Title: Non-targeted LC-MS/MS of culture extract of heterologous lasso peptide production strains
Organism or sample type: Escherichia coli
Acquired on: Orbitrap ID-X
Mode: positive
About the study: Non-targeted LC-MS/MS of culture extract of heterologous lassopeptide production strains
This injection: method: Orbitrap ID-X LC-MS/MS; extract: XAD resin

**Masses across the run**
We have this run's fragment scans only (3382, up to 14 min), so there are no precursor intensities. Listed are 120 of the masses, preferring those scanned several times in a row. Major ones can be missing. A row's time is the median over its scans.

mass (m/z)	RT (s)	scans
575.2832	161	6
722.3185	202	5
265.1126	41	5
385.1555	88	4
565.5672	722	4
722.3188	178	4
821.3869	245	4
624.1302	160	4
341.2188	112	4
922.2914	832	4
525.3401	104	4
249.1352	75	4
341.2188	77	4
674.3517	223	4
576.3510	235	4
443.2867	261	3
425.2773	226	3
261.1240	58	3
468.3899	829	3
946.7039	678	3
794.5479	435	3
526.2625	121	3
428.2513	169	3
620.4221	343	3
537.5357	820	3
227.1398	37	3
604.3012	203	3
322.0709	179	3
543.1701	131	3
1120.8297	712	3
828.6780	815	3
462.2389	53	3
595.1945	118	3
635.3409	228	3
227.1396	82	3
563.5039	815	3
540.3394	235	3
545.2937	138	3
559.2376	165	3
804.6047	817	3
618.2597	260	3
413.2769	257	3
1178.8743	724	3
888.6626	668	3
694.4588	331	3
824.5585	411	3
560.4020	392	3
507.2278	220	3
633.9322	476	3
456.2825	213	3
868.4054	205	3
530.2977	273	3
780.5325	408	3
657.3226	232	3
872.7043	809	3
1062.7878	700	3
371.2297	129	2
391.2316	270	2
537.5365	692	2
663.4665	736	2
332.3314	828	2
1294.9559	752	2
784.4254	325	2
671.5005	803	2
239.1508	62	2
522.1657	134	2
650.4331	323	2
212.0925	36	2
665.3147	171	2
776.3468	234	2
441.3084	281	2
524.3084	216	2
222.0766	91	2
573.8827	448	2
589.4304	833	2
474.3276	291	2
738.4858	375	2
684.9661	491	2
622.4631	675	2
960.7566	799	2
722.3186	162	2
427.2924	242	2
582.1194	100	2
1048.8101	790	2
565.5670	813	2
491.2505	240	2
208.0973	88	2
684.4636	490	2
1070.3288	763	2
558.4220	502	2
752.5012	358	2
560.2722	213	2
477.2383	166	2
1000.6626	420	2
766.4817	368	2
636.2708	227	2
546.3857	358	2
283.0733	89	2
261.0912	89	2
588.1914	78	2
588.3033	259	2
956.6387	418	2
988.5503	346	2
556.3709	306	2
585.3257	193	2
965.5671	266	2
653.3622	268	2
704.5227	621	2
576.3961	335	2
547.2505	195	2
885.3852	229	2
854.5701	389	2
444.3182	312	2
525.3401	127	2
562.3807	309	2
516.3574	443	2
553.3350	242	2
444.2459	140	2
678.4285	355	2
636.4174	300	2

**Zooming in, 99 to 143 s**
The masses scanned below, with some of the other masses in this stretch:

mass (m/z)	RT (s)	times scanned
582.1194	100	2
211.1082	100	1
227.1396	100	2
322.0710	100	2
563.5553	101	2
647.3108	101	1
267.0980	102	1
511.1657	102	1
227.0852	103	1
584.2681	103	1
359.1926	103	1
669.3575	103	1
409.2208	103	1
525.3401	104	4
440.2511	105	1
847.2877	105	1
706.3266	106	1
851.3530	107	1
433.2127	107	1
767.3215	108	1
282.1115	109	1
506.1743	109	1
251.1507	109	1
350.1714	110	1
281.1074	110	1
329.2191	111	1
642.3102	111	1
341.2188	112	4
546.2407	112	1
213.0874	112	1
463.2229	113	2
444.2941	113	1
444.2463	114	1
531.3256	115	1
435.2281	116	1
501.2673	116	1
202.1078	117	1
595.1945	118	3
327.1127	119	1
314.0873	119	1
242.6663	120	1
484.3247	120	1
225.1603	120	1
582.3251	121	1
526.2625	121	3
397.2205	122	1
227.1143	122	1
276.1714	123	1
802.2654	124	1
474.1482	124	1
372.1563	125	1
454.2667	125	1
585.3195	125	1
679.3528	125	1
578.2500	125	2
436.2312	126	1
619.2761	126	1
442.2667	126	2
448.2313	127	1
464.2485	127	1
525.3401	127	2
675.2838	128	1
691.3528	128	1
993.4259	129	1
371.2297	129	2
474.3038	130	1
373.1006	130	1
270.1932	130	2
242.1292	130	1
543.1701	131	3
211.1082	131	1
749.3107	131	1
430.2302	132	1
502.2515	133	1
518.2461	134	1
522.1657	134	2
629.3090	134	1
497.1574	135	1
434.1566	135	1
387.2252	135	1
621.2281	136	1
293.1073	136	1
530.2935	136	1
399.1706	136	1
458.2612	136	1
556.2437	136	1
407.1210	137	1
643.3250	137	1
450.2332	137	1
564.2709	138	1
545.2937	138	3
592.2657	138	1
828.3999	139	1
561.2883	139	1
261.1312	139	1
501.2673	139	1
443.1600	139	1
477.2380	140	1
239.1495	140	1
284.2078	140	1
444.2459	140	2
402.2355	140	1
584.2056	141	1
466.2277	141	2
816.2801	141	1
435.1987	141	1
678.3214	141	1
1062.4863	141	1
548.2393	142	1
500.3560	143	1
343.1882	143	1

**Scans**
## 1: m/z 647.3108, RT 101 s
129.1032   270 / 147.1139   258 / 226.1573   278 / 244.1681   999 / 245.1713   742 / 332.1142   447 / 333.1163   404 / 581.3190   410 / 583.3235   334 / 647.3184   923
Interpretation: No confident formula. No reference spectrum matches.

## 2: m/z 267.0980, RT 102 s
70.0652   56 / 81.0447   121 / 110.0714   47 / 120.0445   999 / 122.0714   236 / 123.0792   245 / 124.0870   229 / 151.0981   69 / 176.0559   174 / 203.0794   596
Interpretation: Tentative composition C12H15N2O5+.
Fragment ions:
176.0559 C6H10NO5+
120.0445 C7H6NO+
81.0447 C4H5N2+
70.0652 C4H8N+

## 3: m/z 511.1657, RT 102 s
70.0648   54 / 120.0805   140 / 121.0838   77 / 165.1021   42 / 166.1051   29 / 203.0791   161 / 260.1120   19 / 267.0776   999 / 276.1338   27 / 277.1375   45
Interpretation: Low-mass fragments fit 120.0805 C8H10N+, 70.0648 C4H8N+. No confident formula. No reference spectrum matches.

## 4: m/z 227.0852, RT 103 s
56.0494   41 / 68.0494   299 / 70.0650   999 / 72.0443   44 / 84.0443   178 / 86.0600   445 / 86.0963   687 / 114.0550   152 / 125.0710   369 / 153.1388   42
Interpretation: Tentative composition C10H15N2O2S+.
Fragment ions:
125.0710 C6H9N2O+
114.0550 C5H8NO2+
86.0963 C5H12N+
86.0600 C4H8NO+
84.0443 C4H6NO+
72.0443 C3H6NO+
70.0650 C4H8N+
68.0494 C4H6N+
56.0494 C3H6N+

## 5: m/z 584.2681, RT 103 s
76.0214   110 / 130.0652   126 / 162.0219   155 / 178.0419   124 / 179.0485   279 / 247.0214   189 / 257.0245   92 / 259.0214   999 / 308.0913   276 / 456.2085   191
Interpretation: Likely formula C24H37N7O10 ([M+H]+, ion C24H38N7O10+). This scan alone may not settle the call.
Possible structures for C24H37N7O10 [M+H]+ (probability):
CC(NC(=O)C1CCCN1C(=O)C(CC(=O)O)NC(=O)CNC(=O)C(C)NC(=O)C1CCCN1C(=O)CN)C(=O)O (15%)
other (85%)
Fragment ions:
456.2085 C19H30N5O8+
308.0913 C18H14NO4+
179.0485 C13H7O+
130.0652 C9H8N+

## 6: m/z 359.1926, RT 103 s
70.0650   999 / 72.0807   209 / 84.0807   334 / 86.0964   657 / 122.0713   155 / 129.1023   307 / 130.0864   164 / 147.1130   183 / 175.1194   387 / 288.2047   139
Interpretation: Likely formula C15H26N4O6 ([M+H]+, ion C15H27N4O6+). This scan alone may not settle the call.
Possible structures for C15H26N4O6 [M+H]+ (probability):
CC(C)CC(NC(=O)CN)C(=O)N1CC(O)CC1C(=O)NCC(=O)O (in silico) (7%)
CCC(C)C(NC(=O)CN)C(=O)N1CC(O)CC1C(=O)NCC(=O)O (in silico) (3%)
other (90%)
Fragment ions:
175.1194 C6H15N4O2+
147.1130 C6H15N2O2+
130.0864 C6H12NO2+
129.1023 C6H13N2O+
122.0713 C6H8N3+
86.0964 C5H12N+
84.0807 C5H10N+
72.0807 C4H10N+
70.0650 C4H8N+

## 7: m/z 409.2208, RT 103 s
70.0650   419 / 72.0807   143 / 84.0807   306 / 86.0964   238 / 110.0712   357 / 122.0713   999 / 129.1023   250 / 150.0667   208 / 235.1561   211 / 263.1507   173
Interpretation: Low-mass fragments fit 129.1023 C6H13N2O+, 122.0713 C6H8N3+, 110.0712 C5H8N3+, 86.0964 C5H12N+, 84.0807 C5H10N+, 72.0807 C4H10N+, 70.0650 C4H8N+. No confident formula. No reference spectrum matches.

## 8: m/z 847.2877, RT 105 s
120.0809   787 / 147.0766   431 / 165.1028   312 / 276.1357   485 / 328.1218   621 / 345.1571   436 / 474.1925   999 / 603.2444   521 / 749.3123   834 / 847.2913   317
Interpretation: Likely formula C32H47N8O17P ([M+H]+, ion C32H48N8O17P+).
Possible structures for C32H47N8O17P [M+H]+ (probability):
NC(=O)CCC(NC(=O)C(CCC(=O)O)NC(=O)C(CCC(=O)O)NC(=O)C(COP(=O)(O)O)NC(=O)C(CCC(N)=O)NC(=O)C(N)Cc1ccccc1)C(=O)O (in silico) (14%)
other (86%)
Fragment ions:
847.2913 precursor
749.3123 C32H45N8O13+
276.1357 C12H23NO4P+
165.1028 C9H13N2O+
147.0766 C5H11N2O3+
120.0809 C8H10N+

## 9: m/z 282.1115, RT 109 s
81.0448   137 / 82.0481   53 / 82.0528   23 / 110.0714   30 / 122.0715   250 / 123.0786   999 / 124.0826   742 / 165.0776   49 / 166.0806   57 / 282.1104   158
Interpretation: Low-mass fragments fit 122.0715 C6H8N3+, 81.0448 C4H5N2+. No confident formula. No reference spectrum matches.

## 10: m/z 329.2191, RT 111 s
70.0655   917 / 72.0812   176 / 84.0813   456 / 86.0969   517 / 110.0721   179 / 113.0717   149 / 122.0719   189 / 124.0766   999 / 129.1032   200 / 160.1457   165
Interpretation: Likely formula C15H28N4O4 ([M+H]+, ion C15H29N4O4+).
Fragment ions:
129.1032 C6H13N2O+
124.0766 C7H10NO+
122.0719 C6H8N3+
113.0717 C5H9N2O+
110.0721 C5H8N3+
86.0969 C5H12N+
84.0813 C5H10N+
72.0812 C4H10N+
70.0655 C4H8N+

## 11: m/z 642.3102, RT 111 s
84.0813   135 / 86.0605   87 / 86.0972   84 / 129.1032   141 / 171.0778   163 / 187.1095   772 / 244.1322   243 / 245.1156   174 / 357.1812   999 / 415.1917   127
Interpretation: Likely formula C27H43N7O11 ([M+H]+, ion C27H44N7O11+).
Fragment ions:
415.1917 C15H31N2O11+
357.1812 C20H25N2O4+
187.1095 C11H13N3+•
129.1032 C6H13N2O+
86.0972 C5H12N+
86.0605 C4H8NO+
84.0813 C5H10N+

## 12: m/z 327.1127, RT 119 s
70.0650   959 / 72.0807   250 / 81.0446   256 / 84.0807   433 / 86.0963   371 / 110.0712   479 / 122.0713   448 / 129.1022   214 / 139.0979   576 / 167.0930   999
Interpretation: Low-mass fragments fit 139.0979 C6H11N4+, 129.1022 C6H13N2O+, 122.0713 C6H8N3+, 110.0712 C5H8N3+, 86.0963 C5H12N+, 84.0807 C5H10N+, 81.0446 C4H5N2+, 72.0807 C4H10N+, 70.0650 C4H8N+. Candidate ion formulas, none certain: C13H19N4O4S+, score 0.23. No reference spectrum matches.

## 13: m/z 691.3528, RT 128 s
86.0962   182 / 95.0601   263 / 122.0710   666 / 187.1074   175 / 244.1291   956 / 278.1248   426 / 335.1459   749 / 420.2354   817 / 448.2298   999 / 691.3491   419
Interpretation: Likely formula C30H46N10O9 ([M+H]+, ion C30H47N10O9+). Likely class: Polypeptides.
Fragment ions:
691.3491 precursor
278.1248 C12H16N5O3+
244.1291 C10H18N3O4+
187.1074 C8H15N2O3+
122.0710 C6H8N3+
95.0601 C5H7N2+
86.0962 C5H12N+

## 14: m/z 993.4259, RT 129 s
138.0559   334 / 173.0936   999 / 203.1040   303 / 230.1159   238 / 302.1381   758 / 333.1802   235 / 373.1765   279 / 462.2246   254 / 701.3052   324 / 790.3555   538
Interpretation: Ion formula C40H65N8O21+; adduct and structure open. Likely class: Carboxylic acids and derivatives.
Fragment ions:
333.1802 C18H25N2O4+
302.1381 C17H20NO4+
203.1040 C9H11N6+
138.0559 C7H8NO2+

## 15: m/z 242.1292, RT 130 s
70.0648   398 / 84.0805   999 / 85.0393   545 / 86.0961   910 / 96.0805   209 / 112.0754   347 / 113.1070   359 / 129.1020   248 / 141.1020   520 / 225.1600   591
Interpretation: Tentative composition C14H16N3O+.

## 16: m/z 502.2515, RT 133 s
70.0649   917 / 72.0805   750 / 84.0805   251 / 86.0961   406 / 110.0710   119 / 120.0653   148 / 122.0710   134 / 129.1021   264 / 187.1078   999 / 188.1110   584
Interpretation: Tentative composition C21H36N5O9+.
Fragment ions:
187.1078 C8H15N2O3+
129.1021 C6H13N2O+
122.0710 C6H8N3+
120.0653 C4H10NO3+
110.0710 C5H8N3+
86.0961 C5H12N+
84.0805 C5H10N+
72.0805 C4H10N+
70.0649 C4H8N+

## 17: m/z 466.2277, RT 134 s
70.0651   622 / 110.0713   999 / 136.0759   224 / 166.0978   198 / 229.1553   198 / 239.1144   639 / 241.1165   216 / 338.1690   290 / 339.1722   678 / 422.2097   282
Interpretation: Likely formula C19H33N5O7 ([M+Na]+, ion C19H33N5NaO7+). This scan alone may not settle the call.
Fragment ions:
338.1690 C14H25N3NaO5+
241.1165 C9H18N2NaO4+
239.1144 C10H15N4O3+
229.1553 C11H21N2O3+
166.0978 C8H12N3O+
136.0759 C8H10NO+
110.0713 C5H8N3+
70.0651 C4H8N+

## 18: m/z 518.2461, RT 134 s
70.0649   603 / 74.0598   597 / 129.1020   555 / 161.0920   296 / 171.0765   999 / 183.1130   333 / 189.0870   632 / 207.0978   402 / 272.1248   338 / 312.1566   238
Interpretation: Likely formula C21H35N5O10 ([M+H]+, ion C21H36N5O10+). Likely class: Polypeptides. This scan alone may not settle the call.
Possible structures for C21H35N5O10 [M+H]+ (probability):
CC(C)C(NC(=O)C1CCC(=O)N1)C(=O)NC(C(=O)NC(CO)C(=O)NC(C(=O)O)C(C)O)C(C)O (in silico) (16%)
other (84%)
Fragment ions:
272.1248 C11H18N3O5+
207.0978 C7H15N2O5+
189.0870 C7H13N2O4+
183.1130 C9H15N2O2+
171.0765 C7H11N2O3+
161.0920 C6H13N2O3+
129.1020 C6H13N2O+
74.0598 C3H8NO+
70.0649 C4H8N+

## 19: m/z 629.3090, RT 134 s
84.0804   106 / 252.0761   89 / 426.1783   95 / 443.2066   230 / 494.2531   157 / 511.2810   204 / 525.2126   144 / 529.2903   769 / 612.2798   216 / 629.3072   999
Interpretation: Mass differences fit NH3 to 612.2798. Low-mass fragments fit 84.0804 C5H10N+. No confident formula. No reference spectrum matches.

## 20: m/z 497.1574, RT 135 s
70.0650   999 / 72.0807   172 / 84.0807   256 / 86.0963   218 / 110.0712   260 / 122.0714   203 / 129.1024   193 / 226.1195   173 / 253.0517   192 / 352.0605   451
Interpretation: Low-mass fragments fit 129.1024 C6H13N2O+, 122.0714 C6H8N3+, 110.0712 C5H8N3+, 86.0963 C5H12N+, 84.0807 C5H10N+, 72.0807 C4H10N+, 70.0650 C4H8N+. Candidate ion formulas, none certain: C26H21N6O5+, score 0.08. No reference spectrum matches.

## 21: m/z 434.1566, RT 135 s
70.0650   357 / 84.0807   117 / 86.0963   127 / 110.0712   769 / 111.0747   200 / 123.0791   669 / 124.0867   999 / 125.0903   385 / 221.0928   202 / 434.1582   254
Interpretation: Candidate ion formulas, none certain: C20H24N3O8+, score 0.61. If right, neutral C20H23N3O8, [M+H]+. Under C20H24N3O8+: assigned product ions: 221.0928 C11H13N2O3+, 124.0867 C6H10N3+, 110.0712 C5H8N3+, 86.0963 C5H12N+, 84.0807 C5H10N+, 70.0650 C4H8N+. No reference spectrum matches.

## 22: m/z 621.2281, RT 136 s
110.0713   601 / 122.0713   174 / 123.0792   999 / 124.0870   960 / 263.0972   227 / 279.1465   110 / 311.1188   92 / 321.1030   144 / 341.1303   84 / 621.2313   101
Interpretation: Low-mass fragments fit 124.0870 C6H10N3+, 122.0713 C6H8N3+, 110.0713 C5H8N3+. No confident formula. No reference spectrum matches.

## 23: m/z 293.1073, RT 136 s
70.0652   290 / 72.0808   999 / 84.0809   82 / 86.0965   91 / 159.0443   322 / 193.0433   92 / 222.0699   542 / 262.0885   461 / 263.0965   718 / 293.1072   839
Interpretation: Mass differences fit CH2O to 263.0965. Candidate ion formulas, none certain: C13H17N4O2S+, score 0.69. If right, neutral C13H16N4O2S, [M+H]+. Under C13H17N4O2S+: assigned product ions: 263.0965 C12H15N4OS+, 222.0699 C10H12N3OS+, 193.0433 C9H9N2OS+, 159.0443 C10H7O2+, 86.0965 C5H12N+, 84.0809 C5H10N+, 72.0808 C4H10N+, 70.0652 C4H8N+. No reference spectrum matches.

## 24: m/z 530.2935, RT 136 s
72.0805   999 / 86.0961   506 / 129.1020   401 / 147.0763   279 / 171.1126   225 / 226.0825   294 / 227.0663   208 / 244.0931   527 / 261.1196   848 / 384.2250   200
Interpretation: [M+H]+ of C22H39N7O8; a weak lead is CCC(C)C(N)C(=O)NCC(=O)NC(C(=O)NC(CC(N)=O)C(=O)NC(CCC(N)=O)C(=O)O)C(C)C or something close to it. Likely class: Polypeptides.
Possible structures for C22H39N7O8 [M+H]+ (probability):
CCC(C)C(N)C(=O)NCC(=O)NC(C(=O)NC(CC(N)=O)C(=O)NC(CCC(N)=O)C(=O)O)C(C)C (11%)
CC(C)CC(N)C(=O)NCC(=O)NC(C(=O)NC(CC(N)=O)C(=O)NC(CCC(N)=O)C(=O)O)C(C)C (in silico) (3%)
other (86%)
Fragment ions:
384.2250 C17H30N5O5+
261.1196 C9H17N4O5+
227.0663 C9H11N2O5+
226.0825 C9H12N3O4+
171.1126 C8H15N2O2+
147.0763 C5H11N2O3+
129.1020 C6H13N2O+
86.0961 C5H12N+
72.0805 C4H10N+

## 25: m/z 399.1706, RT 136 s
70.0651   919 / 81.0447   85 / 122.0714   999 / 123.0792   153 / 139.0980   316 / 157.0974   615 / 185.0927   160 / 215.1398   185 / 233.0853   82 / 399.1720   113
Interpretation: Tentative composition C17H27N4O5S+. Another ion of the same compound would help confirm this.
Fragment ions:
399.1720 precursor
215.1398 C10H19N2O3+
185.0927 C8H13N2O3+
157.0974 C7H13N2O2+
139.0980 C6H11N4+
123.0792 C6H9N3+•
122.0714 C6H8N3+
81.0447 C4H5N2+
70.0651 C4H8N+

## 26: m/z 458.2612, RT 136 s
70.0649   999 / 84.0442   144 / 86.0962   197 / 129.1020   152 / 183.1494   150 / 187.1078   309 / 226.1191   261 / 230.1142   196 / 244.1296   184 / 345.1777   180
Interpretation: Tentative composition C20H36N5O7+. Another ion of the same compound would help confirm this.
Fragment ions:
345.1777 C14H25N4O6+
244.1296 C10H18N3O4+
230.1142 C9H16N3O4+
226.1191 C10H16N3O3+
187.1078 C8H15N2O3+
183.1494 C10H19N2O+
129.1020 C6H13N2O+
86.0962 C5H12N+
84.0442 C4H6NO+
70.0649 C4H8N+

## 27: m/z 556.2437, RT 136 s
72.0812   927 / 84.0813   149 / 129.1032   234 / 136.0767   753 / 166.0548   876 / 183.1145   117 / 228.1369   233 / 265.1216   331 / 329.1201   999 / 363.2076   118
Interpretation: Low-mass fragments fit 84.0813 C5H10N+, 72.0812 C4H10N+. No confident formula. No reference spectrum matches.

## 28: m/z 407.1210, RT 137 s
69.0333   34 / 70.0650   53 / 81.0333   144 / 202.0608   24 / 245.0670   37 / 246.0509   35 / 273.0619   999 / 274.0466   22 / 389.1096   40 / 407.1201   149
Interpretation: [M+H]+ of C17H18N4O8; a weak lead is O=c1nc2n(CC(O)C(O)C(O)CO)c3cc4c(cc3nc-2c(=O)[nH]1)OCCO4 or something close to it. Likely class: Pteridines and derivatives.
Fragment ions:
407.1201 precursor
273.0619 C12H9N4O4+
81.0333 C5H5O+
70.0650 C4H8N+

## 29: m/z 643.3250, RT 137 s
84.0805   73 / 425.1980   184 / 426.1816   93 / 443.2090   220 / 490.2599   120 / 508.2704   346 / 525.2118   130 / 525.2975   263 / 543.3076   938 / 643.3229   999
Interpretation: Low-mass fragments fit 84.0805 C5H10N+. No confident formula. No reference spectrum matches.

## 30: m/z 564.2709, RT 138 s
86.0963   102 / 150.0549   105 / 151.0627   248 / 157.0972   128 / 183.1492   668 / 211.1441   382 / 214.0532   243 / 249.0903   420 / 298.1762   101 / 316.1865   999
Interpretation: Low-mass fragments fit 157.0972 C7H13N2O2+, 86.0963 C5H12N+. Candidate ion formulas, none certain: C31H38N3O7+, score 0.12. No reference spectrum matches.

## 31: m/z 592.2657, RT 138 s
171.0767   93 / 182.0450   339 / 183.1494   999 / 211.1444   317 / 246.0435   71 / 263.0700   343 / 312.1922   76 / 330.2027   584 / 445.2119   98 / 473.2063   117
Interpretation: Low-mass fragments fit 171.0767 C7H11N2O3+. No confident formula. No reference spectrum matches.

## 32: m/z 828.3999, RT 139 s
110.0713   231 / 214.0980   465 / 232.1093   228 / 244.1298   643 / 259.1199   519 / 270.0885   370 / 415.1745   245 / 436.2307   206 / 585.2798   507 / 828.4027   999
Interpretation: Low-mass fragments fit 110.0713 C5H8N3+. No confident formula. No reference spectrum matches.

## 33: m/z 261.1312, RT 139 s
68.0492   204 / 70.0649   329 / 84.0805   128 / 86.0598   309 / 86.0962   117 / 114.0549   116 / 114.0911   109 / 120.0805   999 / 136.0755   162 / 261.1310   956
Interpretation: Low-mass fragments fit 136.0755 C8H10NO+, 120.0805 C8H10N+, 114.0549 C5H8NO2+, 86.0962 C5H12N+, 86.0598 C4H8NO+, 84.0805 C5H10N+, 70.0649 C4H8N+, 68.0492 C4H6N+. No confident formula. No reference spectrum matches.

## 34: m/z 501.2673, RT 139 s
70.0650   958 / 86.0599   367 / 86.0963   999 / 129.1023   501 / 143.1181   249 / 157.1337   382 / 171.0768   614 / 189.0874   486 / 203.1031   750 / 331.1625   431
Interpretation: Likely formula C21H36N6O8 ([M+H]+, ion C21H37N6O8+). This scan alone may not settle the call.
Fragment ions:
171.0768 C7H11N2O3+
157.1337 C8H17N2O+
143.1181 C7H15N2O+
129.1023 C6H13N2O+
86.0963 C5H12N+
86.0599 C4H8NO+
70.0650 C4H8N+

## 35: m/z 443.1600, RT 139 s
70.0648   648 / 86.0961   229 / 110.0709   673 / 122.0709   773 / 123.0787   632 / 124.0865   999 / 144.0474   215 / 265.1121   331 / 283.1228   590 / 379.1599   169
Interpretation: Likely formula C18H26N4O7S ([M+H]+, ion C18H27N4O7S+).
Fragment ions:
379.1599 C17H23N4O6+
283.1228 C12H19N4O2S+
265.1121 C12H17N4OS+
144.0474 C6H10NOS+
124.0865 C6H10N3+
123.0787 C6H9N3+•
122.0709 C6H8N3+
110.0709 C5H8N3+
86.0961 C5H12N+
70.0648 C4H8N+

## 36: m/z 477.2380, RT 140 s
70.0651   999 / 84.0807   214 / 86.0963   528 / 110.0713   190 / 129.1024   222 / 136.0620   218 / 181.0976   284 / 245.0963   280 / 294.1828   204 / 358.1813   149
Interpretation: Low-mass fragments fit 136.0620 C5H6N5+, 129.1024 C6H13N2O+, 110.0713 C5H8N3+, 86.0963 C5H12N+, 84.0807 C5H10N+, 70.0651 C4H8N+. No confident formula. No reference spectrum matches.

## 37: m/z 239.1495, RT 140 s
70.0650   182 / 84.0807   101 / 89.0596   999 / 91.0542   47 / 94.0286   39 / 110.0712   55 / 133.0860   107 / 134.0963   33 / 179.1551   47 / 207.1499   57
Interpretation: Low-mass fragments fit 110.0712 C5H8N3+, 89.0596 C4H9O2+, 84.0807 C5H10N+, 70.0650 C4H8N+. No confident formula. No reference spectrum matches.

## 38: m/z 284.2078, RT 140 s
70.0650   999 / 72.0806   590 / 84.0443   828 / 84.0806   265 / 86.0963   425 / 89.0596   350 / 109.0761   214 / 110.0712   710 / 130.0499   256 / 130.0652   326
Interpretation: Tentative composition C12H30NO6+. Likely class: Organooxygen compounds. This scan alone may not settle the call.
Fragment ions:
89.0596 C4H9O2+

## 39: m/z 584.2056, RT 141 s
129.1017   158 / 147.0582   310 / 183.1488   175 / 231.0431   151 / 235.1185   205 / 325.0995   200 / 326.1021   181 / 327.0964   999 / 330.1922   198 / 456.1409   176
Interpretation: Likely formula C21H37N5O10S2 ([M+H]+, ion C21H38N5O10S2+). This scan alone may not settle the call.
Possible structures for C21H37N5O10S2 [M+H]+ (probability):
CC(C)(CO)C(O)C(=O)NCCC(=O)NCCSSCC(NC(=O)CCC(N)C(=O)O)C(=O)NCC(=O)O (in silico) (16%)
other (84%)
Fragment ions:
327.0964 C9H19N4O7S+
183.1488 C10H19N2O+
147.0582 C5H11N2OS+
129.1017 C6H13N2O+

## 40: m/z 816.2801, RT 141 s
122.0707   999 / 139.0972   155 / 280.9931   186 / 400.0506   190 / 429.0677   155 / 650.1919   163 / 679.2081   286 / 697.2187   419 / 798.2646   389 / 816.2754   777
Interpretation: Low-mass fragments fit 139.0972 C6H11N4+, 122.0707 C6H8N3+. No confident formula. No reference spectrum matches.

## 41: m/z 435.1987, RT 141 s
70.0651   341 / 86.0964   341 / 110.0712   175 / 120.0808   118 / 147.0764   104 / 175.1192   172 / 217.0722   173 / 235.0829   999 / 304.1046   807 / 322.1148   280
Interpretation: Low-mass fragments fit 147.0764 C5H11N2O3+, 120.0808 C8H10N+, 110.0712 C5H8N3+, 86.0964 C5H12N+, 70.0651 C4H8N+. Candidate ion formulas, none certain: C19H27N6O6+, score 0.17. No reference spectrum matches.

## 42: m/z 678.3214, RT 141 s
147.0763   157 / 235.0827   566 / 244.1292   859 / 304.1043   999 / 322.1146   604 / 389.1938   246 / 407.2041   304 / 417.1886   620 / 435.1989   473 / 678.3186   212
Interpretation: Tentative composition C29H44N9O10+. Likely class: Polypeptides.
Fragment ions:
678.3186 precursor
389.1938 C18H25N6O4+
244.1292 C10H18N3O4+
235.0827 C10H11N4O3+
147.0763 C5H11N2O3+

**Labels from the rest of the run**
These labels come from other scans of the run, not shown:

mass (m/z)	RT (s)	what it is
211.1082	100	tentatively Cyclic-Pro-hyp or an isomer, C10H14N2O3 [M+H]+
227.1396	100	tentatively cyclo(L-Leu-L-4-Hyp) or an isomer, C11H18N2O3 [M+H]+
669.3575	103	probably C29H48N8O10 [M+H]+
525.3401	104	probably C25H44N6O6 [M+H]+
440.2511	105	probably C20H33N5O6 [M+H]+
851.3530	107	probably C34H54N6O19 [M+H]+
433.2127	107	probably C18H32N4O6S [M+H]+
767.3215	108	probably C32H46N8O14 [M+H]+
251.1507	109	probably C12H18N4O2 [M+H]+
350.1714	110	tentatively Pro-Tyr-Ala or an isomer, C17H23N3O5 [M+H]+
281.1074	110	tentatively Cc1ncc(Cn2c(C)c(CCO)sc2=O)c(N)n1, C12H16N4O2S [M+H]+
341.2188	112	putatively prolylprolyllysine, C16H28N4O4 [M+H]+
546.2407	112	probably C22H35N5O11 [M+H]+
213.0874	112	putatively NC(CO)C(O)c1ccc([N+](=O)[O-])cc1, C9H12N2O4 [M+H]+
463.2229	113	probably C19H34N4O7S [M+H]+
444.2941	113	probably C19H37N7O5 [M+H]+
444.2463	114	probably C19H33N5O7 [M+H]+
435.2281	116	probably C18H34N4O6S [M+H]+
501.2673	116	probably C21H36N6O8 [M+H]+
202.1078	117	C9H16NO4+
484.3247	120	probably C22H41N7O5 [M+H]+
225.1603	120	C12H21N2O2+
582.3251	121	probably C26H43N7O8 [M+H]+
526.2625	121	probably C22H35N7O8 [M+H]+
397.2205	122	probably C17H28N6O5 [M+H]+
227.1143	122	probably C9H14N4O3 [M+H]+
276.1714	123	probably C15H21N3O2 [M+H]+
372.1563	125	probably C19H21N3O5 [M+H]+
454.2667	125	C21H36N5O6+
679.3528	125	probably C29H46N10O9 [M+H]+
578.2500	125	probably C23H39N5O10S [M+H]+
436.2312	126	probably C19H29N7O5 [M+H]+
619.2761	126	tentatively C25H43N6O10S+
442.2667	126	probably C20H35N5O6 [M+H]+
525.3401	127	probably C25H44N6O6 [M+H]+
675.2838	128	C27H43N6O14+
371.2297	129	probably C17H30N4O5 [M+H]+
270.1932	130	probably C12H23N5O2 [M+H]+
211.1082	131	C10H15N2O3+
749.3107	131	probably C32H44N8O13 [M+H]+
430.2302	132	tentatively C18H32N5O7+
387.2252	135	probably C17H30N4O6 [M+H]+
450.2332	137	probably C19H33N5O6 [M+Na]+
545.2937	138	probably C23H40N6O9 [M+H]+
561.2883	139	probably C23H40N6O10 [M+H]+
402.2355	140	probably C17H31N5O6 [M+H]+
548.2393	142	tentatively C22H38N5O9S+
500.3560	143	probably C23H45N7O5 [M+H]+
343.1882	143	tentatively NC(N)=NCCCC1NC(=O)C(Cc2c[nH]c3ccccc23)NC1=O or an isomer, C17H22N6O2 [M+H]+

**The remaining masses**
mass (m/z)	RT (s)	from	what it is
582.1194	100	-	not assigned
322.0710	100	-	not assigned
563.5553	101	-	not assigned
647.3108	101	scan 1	not assigned
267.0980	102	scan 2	tentatively C12H15N2O5+
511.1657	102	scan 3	not assigned
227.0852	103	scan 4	tentatively C10H15N2O2S+
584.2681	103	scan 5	probably C24H37N7O10 [M+H]+
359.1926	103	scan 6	probably C15H26N4O6 [M+H]+
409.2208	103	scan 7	not assigned
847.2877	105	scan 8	probably C32H47N8O17P [M+H]+
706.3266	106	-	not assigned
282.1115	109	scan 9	not assigned
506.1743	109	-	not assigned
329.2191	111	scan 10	probably C15H28N4O4 [M+H]+
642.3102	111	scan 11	probably C27H43N7O11 [M+H]+
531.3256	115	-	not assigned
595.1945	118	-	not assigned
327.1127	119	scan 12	not assigned
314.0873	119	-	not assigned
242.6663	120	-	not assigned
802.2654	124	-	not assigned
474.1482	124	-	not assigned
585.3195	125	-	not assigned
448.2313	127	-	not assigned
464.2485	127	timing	probably [M+Na]+ of the molecule that gives 442.2667 (C20H35N5O6)
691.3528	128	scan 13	probably C30H46N10O9 [M+H]+
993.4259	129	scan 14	C40H65N8O21+
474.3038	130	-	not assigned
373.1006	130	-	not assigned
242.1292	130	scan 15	tentatively C14H16N3O+
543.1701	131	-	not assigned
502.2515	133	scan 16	tentatively C21H36N5O9+
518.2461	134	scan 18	probably C21H35N5O10 [M+H]+
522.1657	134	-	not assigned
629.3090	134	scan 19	not assigned
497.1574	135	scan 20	not assigned
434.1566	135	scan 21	not assigned
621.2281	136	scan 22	not assigned
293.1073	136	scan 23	not assigned
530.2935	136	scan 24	tentatively CCC(C)C(N)C(=O)NCC(=O)NC(C(=O)NC(CC(N)=O)C(=O)NC(CCC(N)=O)C(=O)O)C(C)C or an isomer, C22H39N7O8 [M+H]+
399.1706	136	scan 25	tentatively C17H27N4O5S+
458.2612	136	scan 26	tentatively C20H36N5O7+
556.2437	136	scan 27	not assigned
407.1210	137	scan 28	tentatively O=c1nc2n(CC(O)C(O)C(O)CO)c3cc4c(cc3nc-2c(=O)[nH]1)OCCO4 or an isomer, C17H18N4O8 [M+H]+
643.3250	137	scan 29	not assigned
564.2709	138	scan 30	not assigned
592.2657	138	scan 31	not assigned
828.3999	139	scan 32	not assigned
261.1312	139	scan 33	not assigned
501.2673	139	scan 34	probably C21H36N6O8 [M+H]+
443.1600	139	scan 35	probably C18H26N4O7S [M+H]+
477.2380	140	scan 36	not assigned
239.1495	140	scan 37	not assigned
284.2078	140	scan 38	tentatively C12H30NO6+
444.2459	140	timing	probably [M+H]+ of the molecule that gives 466.2277 (C19H33N5O7)
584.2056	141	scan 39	probably C21H37N5O10S2 [M+H]+
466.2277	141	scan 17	probably C19H33N5O7 [M+Na]+
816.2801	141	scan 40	not assigned
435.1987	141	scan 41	not assigned
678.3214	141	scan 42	tentatively C29H44N9O10+
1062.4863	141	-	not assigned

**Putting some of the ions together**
- At 126 s, 2 masses probably come from one molecule, C20H35N5O6: 442.2667 [M+H]+ and 464.2485 [M+Na]+.
- At 141 s, 2 masses probably come from one molecule, C19H33N5O7: 466.2277 [M+Na]+ and 444.2459 [M+H]+.